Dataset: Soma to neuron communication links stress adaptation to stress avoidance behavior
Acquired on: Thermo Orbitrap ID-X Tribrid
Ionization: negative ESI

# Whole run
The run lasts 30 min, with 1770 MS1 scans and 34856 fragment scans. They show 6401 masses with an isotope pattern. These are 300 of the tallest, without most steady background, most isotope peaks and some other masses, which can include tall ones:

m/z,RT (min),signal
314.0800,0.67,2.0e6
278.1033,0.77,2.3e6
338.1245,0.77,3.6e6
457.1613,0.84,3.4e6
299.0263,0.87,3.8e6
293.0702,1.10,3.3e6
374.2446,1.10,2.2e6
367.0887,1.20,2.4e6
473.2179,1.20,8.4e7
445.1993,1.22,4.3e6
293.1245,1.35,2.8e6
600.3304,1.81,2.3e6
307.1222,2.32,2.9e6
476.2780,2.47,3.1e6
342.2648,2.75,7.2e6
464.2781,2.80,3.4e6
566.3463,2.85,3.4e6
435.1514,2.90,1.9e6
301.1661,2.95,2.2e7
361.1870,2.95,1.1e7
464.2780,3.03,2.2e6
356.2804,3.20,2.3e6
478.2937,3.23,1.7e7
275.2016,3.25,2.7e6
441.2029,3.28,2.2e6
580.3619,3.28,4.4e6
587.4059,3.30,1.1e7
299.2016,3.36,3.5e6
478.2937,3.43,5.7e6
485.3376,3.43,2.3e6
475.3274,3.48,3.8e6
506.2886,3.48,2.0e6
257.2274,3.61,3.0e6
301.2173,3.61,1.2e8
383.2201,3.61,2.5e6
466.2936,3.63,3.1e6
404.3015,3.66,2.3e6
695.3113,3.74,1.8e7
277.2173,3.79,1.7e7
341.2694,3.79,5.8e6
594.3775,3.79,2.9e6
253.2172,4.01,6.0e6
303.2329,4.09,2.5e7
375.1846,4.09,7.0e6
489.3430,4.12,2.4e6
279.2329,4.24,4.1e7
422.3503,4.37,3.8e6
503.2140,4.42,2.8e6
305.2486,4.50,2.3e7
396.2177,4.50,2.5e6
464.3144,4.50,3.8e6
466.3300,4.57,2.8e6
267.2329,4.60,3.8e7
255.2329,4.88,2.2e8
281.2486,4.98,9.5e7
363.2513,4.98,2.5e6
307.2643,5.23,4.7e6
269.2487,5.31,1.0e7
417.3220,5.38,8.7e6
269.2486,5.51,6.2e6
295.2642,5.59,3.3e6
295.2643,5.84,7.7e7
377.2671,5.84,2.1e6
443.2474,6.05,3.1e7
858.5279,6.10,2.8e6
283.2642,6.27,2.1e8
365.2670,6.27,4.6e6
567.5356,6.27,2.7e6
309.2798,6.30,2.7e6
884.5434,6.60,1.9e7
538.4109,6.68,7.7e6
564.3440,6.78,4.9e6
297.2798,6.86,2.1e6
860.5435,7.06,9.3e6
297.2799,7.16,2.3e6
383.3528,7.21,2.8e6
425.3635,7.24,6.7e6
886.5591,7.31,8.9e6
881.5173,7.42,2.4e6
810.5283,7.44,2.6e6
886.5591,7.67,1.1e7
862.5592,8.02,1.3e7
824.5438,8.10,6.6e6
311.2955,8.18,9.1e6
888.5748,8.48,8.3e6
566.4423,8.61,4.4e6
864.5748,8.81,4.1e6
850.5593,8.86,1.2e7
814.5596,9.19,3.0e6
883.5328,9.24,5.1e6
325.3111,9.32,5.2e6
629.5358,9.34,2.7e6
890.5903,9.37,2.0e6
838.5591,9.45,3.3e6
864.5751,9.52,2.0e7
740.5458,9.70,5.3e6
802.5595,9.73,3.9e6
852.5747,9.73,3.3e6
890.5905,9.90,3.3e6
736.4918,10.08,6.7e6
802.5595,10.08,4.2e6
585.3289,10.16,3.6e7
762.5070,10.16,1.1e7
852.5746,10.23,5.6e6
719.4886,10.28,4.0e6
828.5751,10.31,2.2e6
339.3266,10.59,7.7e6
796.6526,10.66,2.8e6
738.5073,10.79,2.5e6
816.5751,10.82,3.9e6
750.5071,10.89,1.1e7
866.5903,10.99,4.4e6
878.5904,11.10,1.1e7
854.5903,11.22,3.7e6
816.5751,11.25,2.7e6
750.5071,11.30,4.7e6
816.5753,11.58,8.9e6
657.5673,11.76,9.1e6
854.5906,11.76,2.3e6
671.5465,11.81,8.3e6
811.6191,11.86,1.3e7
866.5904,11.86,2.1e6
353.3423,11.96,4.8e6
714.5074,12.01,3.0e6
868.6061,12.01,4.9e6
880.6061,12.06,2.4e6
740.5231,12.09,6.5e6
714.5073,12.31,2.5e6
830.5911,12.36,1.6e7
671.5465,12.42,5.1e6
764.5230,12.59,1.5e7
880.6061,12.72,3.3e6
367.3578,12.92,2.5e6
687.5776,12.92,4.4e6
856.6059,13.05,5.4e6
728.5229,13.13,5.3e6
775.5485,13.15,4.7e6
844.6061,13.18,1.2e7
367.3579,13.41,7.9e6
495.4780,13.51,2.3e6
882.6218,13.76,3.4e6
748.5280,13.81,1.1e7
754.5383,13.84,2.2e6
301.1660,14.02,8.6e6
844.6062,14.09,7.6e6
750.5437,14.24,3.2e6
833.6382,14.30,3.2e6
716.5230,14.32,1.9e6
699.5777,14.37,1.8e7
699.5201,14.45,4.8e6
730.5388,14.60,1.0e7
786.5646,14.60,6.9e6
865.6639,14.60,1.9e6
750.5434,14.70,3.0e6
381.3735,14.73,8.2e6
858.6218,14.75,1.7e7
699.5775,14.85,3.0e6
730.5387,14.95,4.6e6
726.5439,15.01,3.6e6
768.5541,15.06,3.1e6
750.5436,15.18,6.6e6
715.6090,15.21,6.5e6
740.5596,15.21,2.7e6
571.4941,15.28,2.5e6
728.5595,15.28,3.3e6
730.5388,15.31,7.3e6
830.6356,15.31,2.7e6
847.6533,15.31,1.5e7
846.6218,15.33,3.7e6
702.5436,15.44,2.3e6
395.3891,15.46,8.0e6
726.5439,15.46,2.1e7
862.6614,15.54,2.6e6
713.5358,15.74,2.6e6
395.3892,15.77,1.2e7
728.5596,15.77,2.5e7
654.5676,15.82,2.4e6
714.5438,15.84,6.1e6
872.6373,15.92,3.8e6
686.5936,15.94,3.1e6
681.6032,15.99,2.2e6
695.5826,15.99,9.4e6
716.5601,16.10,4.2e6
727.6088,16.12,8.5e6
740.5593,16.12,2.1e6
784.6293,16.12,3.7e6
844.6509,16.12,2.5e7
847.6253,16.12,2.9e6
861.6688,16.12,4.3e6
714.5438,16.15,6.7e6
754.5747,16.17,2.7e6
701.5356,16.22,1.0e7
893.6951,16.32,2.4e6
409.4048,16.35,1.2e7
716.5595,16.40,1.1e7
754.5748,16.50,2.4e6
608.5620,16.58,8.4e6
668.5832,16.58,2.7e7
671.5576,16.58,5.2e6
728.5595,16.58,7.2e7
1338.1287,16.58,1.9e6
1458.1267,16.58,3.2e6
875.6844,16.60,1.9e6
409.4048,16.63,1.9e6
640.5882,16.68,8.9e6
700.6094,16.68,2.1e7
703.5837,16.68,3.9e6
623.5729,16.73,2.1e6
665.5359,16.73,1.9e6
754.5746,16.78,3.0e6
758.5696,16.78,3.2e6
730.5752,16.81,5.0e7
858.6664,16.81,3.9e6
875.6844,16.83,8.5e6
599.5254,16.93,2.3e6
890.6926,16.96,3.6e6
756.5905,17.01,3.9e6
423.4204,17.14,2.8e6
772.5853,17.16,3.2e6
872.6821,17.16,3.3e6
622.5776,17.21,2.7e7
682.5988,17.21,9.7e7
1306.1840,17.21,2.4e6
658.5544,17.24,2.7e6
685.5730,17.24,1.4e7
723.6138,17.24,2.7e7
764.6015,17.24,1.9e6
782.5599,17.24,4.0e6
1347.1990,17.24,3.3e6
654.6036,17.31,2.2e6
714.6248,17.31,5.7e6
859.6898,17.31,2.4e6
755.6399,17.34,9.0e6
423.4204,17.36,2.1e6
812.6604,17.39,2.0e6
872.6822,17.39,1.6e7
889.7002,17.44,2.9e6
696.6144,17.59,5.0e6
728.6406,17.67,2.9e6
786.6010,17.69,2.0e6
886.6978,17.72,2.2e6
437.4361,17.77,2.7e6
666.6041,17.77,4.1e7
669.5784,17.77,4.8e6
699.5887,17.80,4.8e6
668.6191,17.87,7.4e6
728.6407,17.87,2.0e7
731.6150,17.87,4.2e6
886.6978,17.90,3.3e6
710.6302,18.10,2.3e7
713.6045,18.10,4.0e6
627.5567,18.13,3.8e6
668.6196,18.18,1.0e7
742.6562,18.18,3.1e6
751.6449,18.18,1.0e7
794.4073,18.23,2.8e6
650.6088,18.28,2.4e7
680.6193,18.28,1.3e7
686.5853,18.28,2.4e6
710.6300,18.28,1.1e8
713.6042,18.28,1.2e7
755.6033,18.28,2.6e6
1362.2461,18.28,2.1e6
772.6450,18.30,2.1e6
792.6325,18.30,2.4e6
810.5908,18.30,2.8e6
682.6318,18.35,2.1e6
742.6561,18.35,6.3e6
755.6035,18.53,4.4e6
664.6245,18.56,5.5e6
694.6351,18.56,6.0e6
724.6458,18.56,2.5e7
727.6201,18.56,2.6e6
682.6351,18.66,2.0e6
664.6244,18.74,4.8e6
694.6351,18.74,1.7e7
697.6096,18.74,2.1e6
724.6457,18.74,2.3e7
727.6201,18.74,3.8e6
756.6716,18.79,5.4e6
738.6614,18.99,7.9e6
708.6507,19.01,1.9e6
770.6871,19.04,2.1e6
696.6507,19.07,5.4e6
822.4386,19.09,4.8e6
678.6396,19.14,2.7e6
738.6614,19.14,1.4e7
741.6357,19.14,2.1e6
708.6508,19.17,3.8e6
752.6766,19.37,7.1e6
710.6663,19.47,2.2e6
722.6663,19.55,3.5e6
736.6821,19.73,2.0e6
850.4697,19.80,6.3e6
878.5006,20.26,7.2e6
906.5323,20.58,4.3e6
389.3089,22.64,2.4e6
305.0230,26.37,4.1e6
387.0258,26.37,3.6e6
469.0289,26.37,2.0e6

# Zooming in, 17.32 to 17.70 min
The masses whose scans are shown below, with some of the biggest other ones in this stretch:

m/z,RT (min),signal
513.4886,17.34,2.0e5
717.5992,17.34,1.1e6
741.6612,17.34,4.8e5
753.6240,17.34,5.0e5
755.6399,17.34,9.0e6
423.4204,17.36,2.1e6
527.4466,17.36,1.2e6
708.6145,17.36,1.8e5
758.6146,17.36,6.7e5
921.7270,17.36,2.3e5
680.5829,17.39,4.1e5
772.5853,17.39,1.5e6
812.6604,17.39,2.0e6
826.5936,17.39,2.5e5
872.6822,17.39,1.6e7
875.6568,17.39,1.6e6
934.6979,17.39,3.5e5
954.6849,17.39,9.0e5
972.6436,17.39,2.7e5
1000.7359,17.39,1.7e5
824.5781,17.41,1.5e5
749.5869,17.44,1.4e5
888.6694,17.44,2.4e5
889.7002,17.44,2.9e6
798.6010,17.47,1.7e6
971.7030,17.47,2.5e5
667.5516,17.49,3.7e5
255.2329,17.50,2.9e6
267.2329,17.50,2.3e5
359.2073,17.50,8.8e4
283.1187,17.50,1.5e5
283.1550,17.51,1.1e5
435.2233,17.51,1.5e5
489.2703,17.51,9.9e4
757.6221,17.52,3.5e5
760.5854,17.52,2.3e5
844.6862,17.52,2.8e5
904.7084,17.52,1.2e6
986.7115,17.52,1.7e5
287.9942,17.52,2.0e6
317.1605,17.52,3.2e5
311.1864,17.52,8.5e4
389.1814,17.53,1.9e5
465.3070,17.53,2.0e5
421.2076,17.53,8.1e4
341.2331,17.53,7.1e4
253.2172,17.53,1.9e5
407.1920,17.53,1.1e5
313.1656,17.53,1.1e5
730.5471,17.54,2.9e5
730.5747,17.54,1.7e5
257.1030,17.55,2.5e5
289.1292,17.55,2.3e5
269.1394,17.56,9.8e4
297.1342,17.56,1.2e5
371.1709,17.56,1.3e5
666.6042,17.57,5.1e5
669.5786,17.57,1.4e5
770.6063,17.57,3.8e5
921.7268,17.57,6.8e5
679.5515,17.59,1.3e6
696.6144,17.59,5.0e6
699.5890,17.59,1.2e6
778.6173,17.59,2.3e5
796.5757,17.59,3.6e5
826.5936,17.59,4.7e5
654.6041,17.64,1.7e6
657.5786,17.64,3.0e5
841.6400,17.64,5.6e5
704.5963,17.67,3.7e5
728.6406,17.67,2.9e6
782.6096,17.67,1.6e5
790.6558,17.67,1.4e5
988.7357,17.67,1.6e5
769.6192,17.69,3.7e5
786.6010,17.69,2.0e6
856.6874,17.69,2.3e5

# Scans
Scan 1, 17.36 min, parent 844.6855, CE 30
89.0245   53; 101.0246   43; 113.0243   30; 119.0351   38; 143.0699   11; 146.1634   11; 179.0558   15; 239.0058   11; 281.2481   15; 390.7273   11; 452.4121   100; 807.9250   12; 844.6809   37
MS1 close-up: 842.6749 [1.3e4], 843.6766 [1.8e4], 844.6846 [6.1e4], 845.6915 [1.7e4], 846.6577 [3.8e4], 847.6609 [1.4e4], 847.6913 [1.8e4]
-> Ion C48H94NO10-, likely [M-H]- of C48H95NO10; structure open.
Peak assignments: 844.6809 C48H94NO10- precursor; 452.4121 C28H54NO3-; 281.2481 C18H33O2-; 179.0558 C6H11O6-; 119.0351 C4H7O4-; 113.0243 C5H5O3-; 101.0246 C4H5O3-; 89.0245 C3H5O3-

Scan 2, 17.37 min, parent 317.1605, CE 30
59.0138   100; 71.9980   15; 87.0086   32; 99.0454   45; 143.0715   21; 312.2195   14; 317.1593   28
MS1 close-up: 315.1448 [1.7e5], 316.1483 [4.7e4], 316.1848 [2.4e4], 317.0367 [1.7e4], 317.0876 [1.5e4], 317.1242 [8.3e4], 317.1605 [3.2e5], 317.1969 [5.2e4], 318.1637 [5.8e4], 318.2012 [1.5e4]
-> Ion formula C15H25O7-; adduct and structure open.
Peak assignments: 317.1593 C15H25O7- precursor; 143.0715 C7H11O3-; 99.0454 C5H7O2-; 87.0086 C3H3O3-; 59.0138 C2H3O2-

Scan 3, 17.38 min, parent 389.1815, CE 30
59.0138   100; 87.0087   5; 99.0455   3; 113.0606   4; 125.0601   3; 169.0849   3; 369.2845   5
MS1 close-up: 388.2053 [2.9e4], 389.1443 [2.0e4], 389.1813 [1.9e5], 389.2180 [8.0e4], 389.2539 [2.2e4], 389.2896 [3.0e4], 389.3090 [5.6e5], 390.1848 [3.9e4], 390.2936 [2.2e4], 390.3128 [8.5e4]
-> Ion formula C18H29O9-; adduct and structure open.
Peak assignments: 87.0087 C3H3O3-; 59.0138 C2H3O2-

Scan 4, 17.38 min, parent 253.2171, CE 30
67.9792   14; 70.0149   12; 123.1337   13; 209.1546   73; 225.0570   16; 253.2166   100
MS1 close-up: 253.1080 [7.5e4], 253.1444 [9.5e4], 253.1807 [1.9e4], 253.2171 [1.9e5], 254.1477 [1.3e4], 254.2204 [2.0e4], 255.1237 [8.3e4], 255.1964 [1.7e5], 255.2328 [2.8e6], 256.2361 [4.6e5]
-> Ion formula C16H29O2-; adduct and structure open. May be an in-source fragment.
Peak assignments: 253.2166 C16H29O2- precursor; 209.1546 C13H21O2- (C3H8 lost)

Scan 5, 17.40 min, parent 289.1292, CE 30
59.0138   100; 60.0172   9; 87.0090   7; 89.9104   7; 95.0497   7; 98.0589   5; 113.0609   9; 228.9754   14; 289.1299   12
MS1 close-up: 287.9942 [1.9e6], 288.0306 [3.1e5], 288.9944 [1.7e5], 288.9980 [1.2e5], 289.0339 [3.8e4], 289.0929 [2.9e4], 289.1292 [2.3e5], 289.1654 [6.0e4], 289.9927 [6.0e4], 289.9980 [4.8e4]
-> Best ion formula, uncertain: C13H21O7-. The spectrum may be mixed.
Peak assignments: 289.1299 C13H21O7- precursor; 113.0609 C6H9O2-; 95.0497 C6H7O-; 87.0090 C3H3O3-; 59.0138 C2H3O2-

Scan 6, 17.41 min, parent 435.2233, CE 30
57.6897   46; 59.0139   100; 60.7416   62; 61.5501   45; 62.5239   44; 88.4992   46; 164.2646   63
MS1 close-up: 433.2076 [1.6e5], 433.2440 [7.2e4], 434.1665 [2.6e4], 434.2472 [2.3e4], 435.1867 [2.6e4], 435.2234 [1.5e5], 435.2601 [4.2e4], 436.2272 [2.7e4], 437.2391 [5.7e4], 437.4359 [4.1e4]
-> Best ion formula, uncertain: C20H35O10-. This scan alone may not settle the call. Some main peaks are unassigned, so the spectrum may be mixed.

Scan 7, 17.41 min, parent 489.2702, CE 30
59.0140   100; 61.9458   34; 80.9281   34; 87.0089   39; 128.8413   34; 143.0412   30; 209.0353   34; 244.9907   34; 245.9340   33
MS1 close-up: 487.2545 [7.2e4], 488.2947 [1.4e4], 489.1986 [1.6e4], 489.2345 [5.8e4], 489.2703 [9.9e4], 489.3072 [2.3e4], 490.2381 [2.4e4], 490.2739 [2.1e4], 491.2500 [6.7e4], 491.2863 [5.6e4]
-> Best ion formula, uncertain: C24H41O10-. This scan alone may not settle the call. Some main peaks are unassigned, so the spectrum may be mixed.

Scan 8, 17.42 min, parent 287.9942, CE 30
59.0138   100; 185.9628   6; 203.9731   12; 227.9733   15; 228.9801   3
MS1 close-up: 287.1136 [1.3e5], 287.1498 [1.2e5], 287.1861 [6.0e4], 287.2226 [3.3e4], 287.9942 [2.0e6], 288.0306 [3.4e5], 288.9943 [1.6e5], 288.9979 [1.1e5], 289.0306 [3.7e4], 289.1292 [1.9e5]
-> Losses from the precursor: C2H4O2 to 227.9733. Candidate ion formulas, none certain: C8H8N3O5P2-, score 0.56; C6H11NO8PS-, score 0.13. The first would be C8H9N3O5P2 as [M-H]-. Under C8H8N3O5P2-: assigned ions: 227.9733 C6H4N3O3P2-, 203.9731 C4H4N3O3P2-, 59.0138 C2H3O2-.

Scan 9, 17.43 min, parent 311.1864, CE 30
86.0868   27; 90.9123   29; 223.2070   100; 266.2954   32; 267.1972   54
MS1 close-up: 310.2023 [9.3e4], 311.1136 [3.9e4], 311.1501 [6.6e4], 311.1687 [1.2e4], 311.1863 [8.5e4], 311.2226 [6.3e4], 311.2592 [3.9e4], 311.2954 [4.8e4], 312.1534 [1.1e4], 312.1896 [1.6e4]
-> Ion C17H27O5-, likely [M-H]- of C17H28O5; structure open. The spectrum may be mixed.
Peak assignments: 267.1972 C16H27O3- (CO2 lost); 223.2070 C15H27O- (C2O4 lost)
Possible structures for C17H28O5 [M-H]- (probability): COC(C)(C)CCCC(C)CC=C(C(=O)O)C(C)=CC(=O)O: 0.45; 5-oxo-2-(1-oxododecan-2-yl)oxolane-2-carboxylic acid, CCCCCCCCCCC(C=O)C1(C(=O)O)CCC(=O)O1: 0.05; not listed: 0.50

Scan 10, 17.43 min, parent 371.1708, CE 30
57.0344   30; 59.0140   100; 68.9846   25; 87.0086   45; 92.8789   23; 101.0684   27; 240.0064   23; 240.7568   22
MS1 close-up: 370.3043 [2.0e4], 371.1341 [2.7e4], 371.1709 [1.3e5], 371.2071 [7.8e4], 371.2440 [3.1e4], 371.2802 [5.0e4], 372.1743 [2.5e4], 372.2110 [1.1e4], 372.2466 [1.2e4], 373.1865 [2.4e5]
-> Best ion formula, uncertain: C18H27O8-. The spectrum may be mixed.
Peak assignments: 87.0086 C3H3O3-; 59.0140 C2H3O2-; 57.0344 C3H5O-

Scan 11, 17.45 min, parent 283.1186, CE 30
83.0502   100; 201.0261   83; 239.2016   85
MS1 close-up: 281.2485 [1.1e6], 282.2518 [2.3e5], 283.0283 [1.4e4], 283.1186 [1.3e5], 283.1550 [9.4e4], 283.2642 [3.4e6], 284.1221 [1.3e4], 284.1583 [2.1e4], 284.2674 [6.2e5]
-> Ion formula C14H19O6-; adduct and structure open. This scan alone may not settle the call. The spectrum may be mixed.

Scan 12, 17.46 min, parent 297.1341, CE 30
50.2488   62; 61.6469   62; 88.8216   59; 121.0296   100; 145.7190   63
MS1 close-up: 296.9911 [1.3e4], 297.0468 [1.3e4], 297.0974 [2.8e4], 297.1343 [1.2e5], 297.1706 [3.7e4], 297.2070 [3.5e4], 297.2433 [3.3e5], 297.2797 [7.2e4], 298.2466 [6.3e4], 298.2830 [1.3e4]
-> Best ion formula, uncertain: C15H21O6-. This scan alone may not settle the call. The spectrum may be mixed.

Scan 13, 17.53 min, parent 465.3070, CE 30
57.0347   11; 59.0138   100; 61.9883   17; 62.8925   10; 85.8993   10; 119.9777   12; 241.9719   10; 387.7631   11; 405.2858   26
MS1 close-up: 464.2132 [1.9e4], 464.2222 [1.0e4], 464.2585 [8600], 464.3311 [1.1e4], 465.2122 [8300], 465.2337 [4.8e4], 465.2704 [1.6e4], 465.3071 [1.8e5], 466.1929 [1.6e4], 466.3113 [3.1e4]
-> Losses from the precursor: C2H4O2 to 405.2858. Candidate ion formulas, none certain: C23H45O9-, score 0.54. Under C23H45O9-: assigned ions: 405.2858 C21H41O7-, 59.0138 C2H3O2-, 57.0347 C3H5O-.

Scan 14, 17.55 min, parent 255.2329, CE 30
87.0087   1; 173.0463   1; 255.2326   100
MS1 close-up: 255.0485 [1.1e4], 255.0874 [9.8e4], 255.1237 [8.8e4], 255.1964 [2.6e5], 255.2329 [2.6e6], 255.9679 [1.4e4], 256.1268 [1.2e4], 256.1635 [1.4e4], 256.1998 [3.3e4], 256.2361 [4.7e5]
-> Best ion formula, uncertain: C16H31O2-. This scan alone may not settle the call.

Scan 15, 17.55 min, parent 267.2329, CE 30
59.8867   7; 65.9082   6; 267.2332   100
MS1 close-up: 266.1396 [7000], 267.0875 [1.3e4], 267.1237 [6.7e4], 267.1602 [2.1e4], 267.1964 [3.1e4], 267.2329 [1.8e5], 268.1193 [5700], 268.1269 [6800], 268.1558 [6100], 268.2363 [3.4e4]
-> Best ion formula, uncertain: C17H31O2-. This scan alone may not settle the call.

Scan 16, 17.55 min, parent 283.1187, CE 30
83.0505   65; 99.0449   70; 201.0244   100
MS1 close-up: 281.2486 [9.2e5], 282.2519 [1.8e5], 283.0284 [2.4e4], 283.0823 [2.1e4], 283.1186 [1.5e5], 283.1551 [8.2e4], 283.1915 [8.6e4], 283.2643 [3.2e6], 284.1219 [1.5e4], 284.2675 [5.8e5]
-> Best ion formula, uncertain: C14H19O6-. This scan alone may not settle the call. The spectrum may be mixed.
Peak assignments: 99.0449 C5H7O2-; 83.0505 C5H7O-

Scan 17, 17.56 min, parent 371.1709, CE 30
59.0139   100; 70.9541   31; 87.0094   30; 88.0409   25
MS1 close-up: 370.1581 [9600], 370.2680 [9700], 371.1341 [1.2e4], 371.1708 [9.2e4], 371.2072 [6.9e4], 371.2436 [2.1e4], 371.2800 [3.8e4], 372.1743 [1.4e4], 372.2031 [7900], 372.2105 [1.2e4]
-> Best ion formula, uncertain: C18H27O8-. The spectrum may be mixed.
Peak assignments: 87.0094 C3H3O3-; 59.0139 C2H3O2-

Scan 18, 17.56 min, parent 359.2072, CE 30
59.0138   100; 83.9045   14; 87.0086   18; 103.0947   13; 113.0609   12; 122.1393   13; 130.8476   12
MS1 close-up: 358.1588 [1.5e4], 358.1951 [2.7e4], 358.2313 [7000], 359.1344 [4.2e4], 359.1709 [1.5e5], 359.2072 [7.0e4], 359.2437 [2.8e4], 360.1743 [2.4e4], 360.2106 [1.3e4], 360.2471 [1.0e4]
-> Ion formula C18H31O7-; adduct and structure open.
Peak assignments: 113.0609 C6H9O2-; 87.0086 C3H3O3-; 59.0138 C2H3O2-

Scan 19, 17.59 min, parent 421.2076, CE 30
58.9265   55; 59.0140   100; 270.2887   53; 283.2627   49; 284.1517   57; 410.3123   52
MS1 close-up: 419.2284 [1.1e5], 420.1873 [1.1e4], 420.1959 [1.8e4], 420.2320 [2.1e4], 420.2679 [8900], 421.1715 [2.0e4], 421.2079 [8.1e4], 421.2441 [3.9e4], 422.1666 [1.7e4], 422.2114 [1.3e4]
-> Best ion formula, uncertain: C19H33O10-. This scan alone may not settle the call. Some main peaks are unassigned, so the spectrum may be mixed.

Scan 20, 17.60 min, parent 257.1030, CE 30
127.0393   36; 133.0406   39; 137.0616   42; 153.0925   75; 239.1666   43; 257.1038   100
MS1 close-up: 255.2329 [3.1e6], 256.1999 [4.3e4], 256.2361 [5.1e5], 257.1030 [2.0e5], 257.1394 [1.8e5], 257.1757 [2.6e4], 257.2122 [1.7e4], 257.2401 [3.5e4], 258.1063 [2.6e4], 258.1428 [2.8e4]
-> Ion formula C12H17O6-; adduct and structure open.
Peak assignments: 257.1038 C12H17O6- precursor; 153.0925 C9H13O2-; 137.0616 C8H9O2-; 127.0393 C6H7O3-

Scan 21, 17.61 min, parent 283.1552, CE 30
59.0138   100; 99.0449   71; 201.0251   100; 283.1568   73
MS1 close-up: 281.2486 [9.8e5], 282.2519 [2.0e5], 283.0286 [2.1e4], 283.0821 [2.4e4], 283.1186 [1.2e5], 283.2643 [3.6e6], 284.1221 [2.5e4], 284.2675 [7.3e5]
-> Best ion formula, uncertain: C15H23O5-. This scan alone may not settle the call. The spectrum may be mixed.
Peak assignments: 283.1568 C15H23O5- precursor; 99.0449 C5H7O2-; 59.0138 C2H3O2-

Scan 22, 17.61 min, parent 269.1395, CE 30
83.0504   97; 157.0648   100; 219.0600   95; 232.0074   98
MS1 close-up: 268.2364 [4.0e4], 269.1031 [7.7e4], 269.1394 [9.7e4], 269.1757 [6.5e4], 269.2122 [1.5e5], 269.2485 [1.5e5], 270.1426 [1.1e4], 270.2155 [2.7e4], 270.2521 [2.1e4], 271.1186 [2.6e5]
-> Best ion formula, uncertain: C14H21O5-. This scan alone may not settle the call. The spectrum may be mixed.

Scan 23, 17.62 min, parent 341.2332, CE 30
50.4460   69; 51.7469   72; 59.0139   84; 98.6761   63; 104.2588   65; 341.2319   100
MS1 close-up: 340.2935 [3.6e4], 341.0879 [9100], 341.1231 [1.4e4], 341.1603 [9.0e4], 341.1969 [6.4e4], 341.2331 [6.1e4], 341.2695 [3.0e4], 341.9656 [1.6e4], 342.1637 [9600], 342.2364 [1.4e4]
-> Best ion formula, uncertain: C19H33O5-. This scan alone may not settle the call. Some main peaks are unassigned, so the spectrum may be mixed. The spectrum may be mixed.

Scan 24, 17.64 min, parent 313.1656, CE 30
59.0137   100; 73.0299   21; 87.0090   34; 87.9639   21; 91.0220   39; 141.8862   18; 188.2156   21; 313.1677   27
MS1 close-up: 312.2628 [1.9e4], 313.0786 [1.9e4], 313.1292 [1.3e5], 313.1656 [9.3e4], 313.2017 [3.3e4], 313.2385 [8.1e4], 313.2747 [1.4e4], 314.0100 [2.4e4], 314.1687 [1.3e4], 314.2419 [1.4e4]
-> Best ion formula, uncertain: C16H25O6-. This scan alone may not settle the call. The spectrum may be mixed.
Peak assignments: 313.1677 C16H25O6- precursor; 87.0090 C3H3O3-; 73.0299 C3H5O2-; 59.0137 C2H3O2-

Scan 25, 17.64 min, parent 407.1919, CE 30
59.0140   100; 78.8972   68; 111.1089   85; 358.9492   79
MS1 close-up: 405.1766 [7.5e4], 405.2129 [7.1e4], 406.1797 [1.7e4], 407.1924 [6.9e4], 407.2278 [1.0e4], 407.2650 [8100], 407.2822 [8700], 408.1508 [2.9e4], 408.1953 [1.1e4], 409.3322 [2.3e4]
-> Best ion formula, uncertain: C18H31O10-. Some main peaks are unassigned, so the spectrum may be mixed.

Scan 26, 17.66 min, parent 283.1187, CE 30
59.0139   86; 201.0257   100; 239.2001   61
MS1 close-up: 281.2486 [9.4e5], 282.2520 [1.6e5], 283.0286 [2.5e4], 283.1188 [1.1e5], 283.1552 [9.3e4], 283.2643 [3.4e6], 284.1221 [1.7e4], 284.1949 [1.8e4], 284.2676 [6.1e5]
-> Best ion formula, uncertain: C14H19O6-. This scan alone may not settle the call. The spectrum may be mixed.

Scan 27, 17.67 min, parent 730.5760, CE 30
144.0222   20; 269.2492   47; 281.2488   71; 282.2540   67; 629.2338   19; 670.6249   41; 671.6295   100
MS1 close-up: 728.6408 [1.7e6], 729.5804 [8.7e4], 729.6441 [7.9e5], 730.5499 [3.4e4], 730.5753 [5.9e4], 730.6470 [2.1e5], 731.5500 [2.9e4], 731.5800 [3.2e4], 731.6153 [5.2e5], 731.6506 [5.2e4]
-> Best ion formula, uncertain: C41H81NO7P-. This scan alone may not settle the call. The spectrum may be mixed.

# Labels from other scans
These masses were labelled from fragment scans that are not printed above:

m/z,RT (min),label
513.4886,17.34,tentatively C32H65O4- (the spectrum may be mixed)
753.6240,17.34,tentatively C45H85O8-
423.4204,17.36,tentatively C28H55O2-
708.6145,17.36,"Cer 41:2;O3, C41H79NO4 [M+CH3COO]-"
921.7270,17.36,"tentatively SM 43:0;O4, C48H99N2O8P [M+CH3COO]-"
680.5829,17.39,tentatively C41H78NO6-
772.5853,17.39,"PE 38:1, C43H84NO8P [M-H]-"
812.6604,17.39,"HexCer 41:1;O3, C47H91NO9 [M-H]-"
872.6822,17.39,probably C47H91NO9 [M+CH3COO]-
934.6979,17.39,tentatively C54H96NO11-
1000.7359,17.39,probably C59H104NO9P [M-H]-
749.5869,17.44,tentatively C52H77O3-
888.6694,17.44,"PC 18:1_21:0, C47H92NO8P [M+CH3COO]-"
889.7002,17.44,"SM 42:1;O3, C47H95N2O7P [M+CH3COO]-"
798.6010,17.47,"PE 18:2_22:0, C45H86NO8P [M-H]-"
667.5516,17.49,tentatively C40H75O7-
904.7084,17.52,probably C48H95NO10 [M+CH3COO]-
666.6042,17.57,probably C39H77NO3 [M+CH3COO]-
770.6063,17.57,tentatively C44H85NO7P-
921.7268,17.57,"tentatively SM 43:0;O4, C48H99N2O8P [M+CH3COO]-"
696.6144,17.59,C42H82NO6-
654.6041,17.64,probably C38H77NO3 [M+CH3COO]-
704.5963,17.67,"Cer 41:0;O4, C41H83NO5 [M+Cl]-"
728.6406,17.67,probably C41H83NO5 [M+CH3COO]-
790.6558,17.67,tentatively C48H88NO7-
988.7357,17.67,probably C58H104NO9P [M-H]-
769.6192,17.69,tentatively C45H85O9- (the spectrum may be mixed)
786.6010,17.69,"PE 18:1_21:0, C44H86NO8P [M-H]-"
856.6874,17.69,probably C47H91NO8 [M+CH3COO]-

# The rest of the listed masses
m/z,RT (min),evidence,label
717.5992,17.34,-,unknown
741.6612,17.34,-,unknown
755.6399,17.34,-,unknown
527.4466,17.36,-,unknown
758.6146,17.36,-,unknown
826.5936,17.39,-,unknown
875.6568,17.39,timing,probably [M+NO3]- of the molecule that gives 812.6604 (HexCer 41:1;O3)
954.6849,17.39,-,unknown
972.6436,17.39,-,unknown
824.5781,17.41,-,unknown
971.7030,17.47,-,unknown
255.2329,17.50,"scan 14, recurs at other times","tentatively C16H31O2- (perhaps background, or a peak's tail)"
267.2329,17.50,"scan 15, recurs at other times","tentatively C17H31O2- (perhaps background, or a peak's tail)"
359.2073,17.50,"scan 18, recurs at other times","C18H31O7- (perhaps background, or a peak's tail)"
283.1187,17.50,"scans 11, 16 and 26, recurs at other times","probably C14H19O6- (the spectrum may be mixed) (perhaps background, or a peak's tail)"
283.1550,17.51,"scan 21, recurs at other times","tentatively C15H23O5- (the spectrum may be mixed) (perhaps background, or a peak's tail)"
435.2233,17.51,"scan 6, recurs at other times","tentatively C20H35O10- (the spectrum may be mixed) (perhaps background, or a peak's tail)"
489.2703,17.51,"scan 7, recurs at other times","tentatively C24H41O10- (the spectrum may be mixed) (perhaps background, or a peak's tail)"
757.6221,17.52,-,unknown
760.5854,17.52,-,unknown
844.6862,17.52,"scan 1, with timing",probably [M-H]- of the molecule that gives 904.7084 (C48H95NO10)
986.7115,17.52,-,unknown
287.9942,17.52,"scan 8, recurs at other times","unknown (perhaps background, or a peak's tail)"
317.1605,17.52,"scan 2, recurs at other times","C15H25O7- (perhaps background, or a peak's tail)"
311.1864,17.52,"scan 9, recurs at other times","probably C17H28O5 [M-H]- (the spectrum may be mixed) (perhaps background, or a peak's tail)"
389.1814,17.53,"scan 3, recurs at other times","C18H29O9- (perhaps background, or a peak's tail)"
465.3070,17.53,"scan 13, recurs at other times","unknown (perhaps background, or a peak's tail)"
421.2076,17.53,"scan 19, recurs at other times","tentatively C19H33O10- (the spectrum may be mixed) (perhaps background, or a peak's tail)"
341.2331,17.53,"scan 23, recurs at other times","tentatively C19H33O5- (the spectrum may be mixed) (perhaps background, or a peak's tail)"
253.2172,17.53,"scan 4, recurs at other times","C16H29O2- (perhaps background, or a peak's tail)"
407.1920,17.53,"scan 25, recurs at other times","tentatively C18H31O10- (the spectrum may be mixed) (perhaps background, or a peak's tail)"
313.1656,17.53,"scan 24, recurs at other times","tentatively C16H25O6- (the spectrum may be mixed) (perhaps background, or a peak's tail)"
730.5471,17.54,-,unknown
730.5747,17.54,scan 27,tentatively C41H81NO7P- (the spectrum may be mixed)
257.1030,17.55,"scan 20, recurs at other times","C12H17O6- (perhaps background, or a peak's tail)"
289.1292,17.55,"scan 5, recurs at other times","tentatively C13H21O7- (the spectrum may be mixed) (perhaps background, or a peak's tail)"
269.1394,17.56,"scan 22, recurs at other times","tentatively C14H21O5- (the spectrum may be mixed) (perhaps background, or a peak's tail)"
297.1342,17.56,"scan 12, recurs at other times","tentatively C15H21O6- (the spectrum may be mixed) (perhaps background, or a peak's tail)"
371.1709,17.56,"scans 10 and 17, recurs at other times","tentatively C18H27O8- (the spectrum may be mixed) (perhaps background, or a peak's tail)"
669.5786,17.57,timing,probably [M+NO3]- of the molecule that gives 666.6042 (C39H77NO3)
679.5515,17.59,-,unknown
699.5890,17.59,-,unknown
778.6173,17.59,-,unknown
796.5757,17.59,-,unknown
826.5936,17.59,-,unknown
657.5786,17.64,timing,probably [M+NO3]- of the molecule that gives 654.6041 (C38H77NO3)
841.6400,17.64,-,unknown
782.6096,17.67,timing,probably [M+CF3COO]- of the molecule that gives 704.5963 (Cer 41:0;O4)

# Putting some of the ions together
- At 17.39 min, 2 masses probably come from one molecule, HexCer 41:1;O3 (C47H91NO9): 812.6604 [M-H]- and 875.6568 [M+NO3]-.
- At 17.52 min, 2 masses probably come from one molecule, C48H95NO10: 904.7084 [M+CH3COO]- and 844.6862 [M-H]-.
- At 17.57 min, 2 masses probably come from one molecule, C39H77NO3: 666.6042 [M+CH3COO]- and 669.5786 [M+NO3]-.
- At 17.64 min, 2 masses probably come from one molecule, C38H77NO3: 654.6041 [M+CH3COO]- and 657.5786 [M+NO3]-.
- At 17.67 min, 2 masses probably come from one molecule, Cer 41:0;O4 (C41H83NO5): 704.5963 [M+Cl]- and 782.6096 [M+CF3COO]-.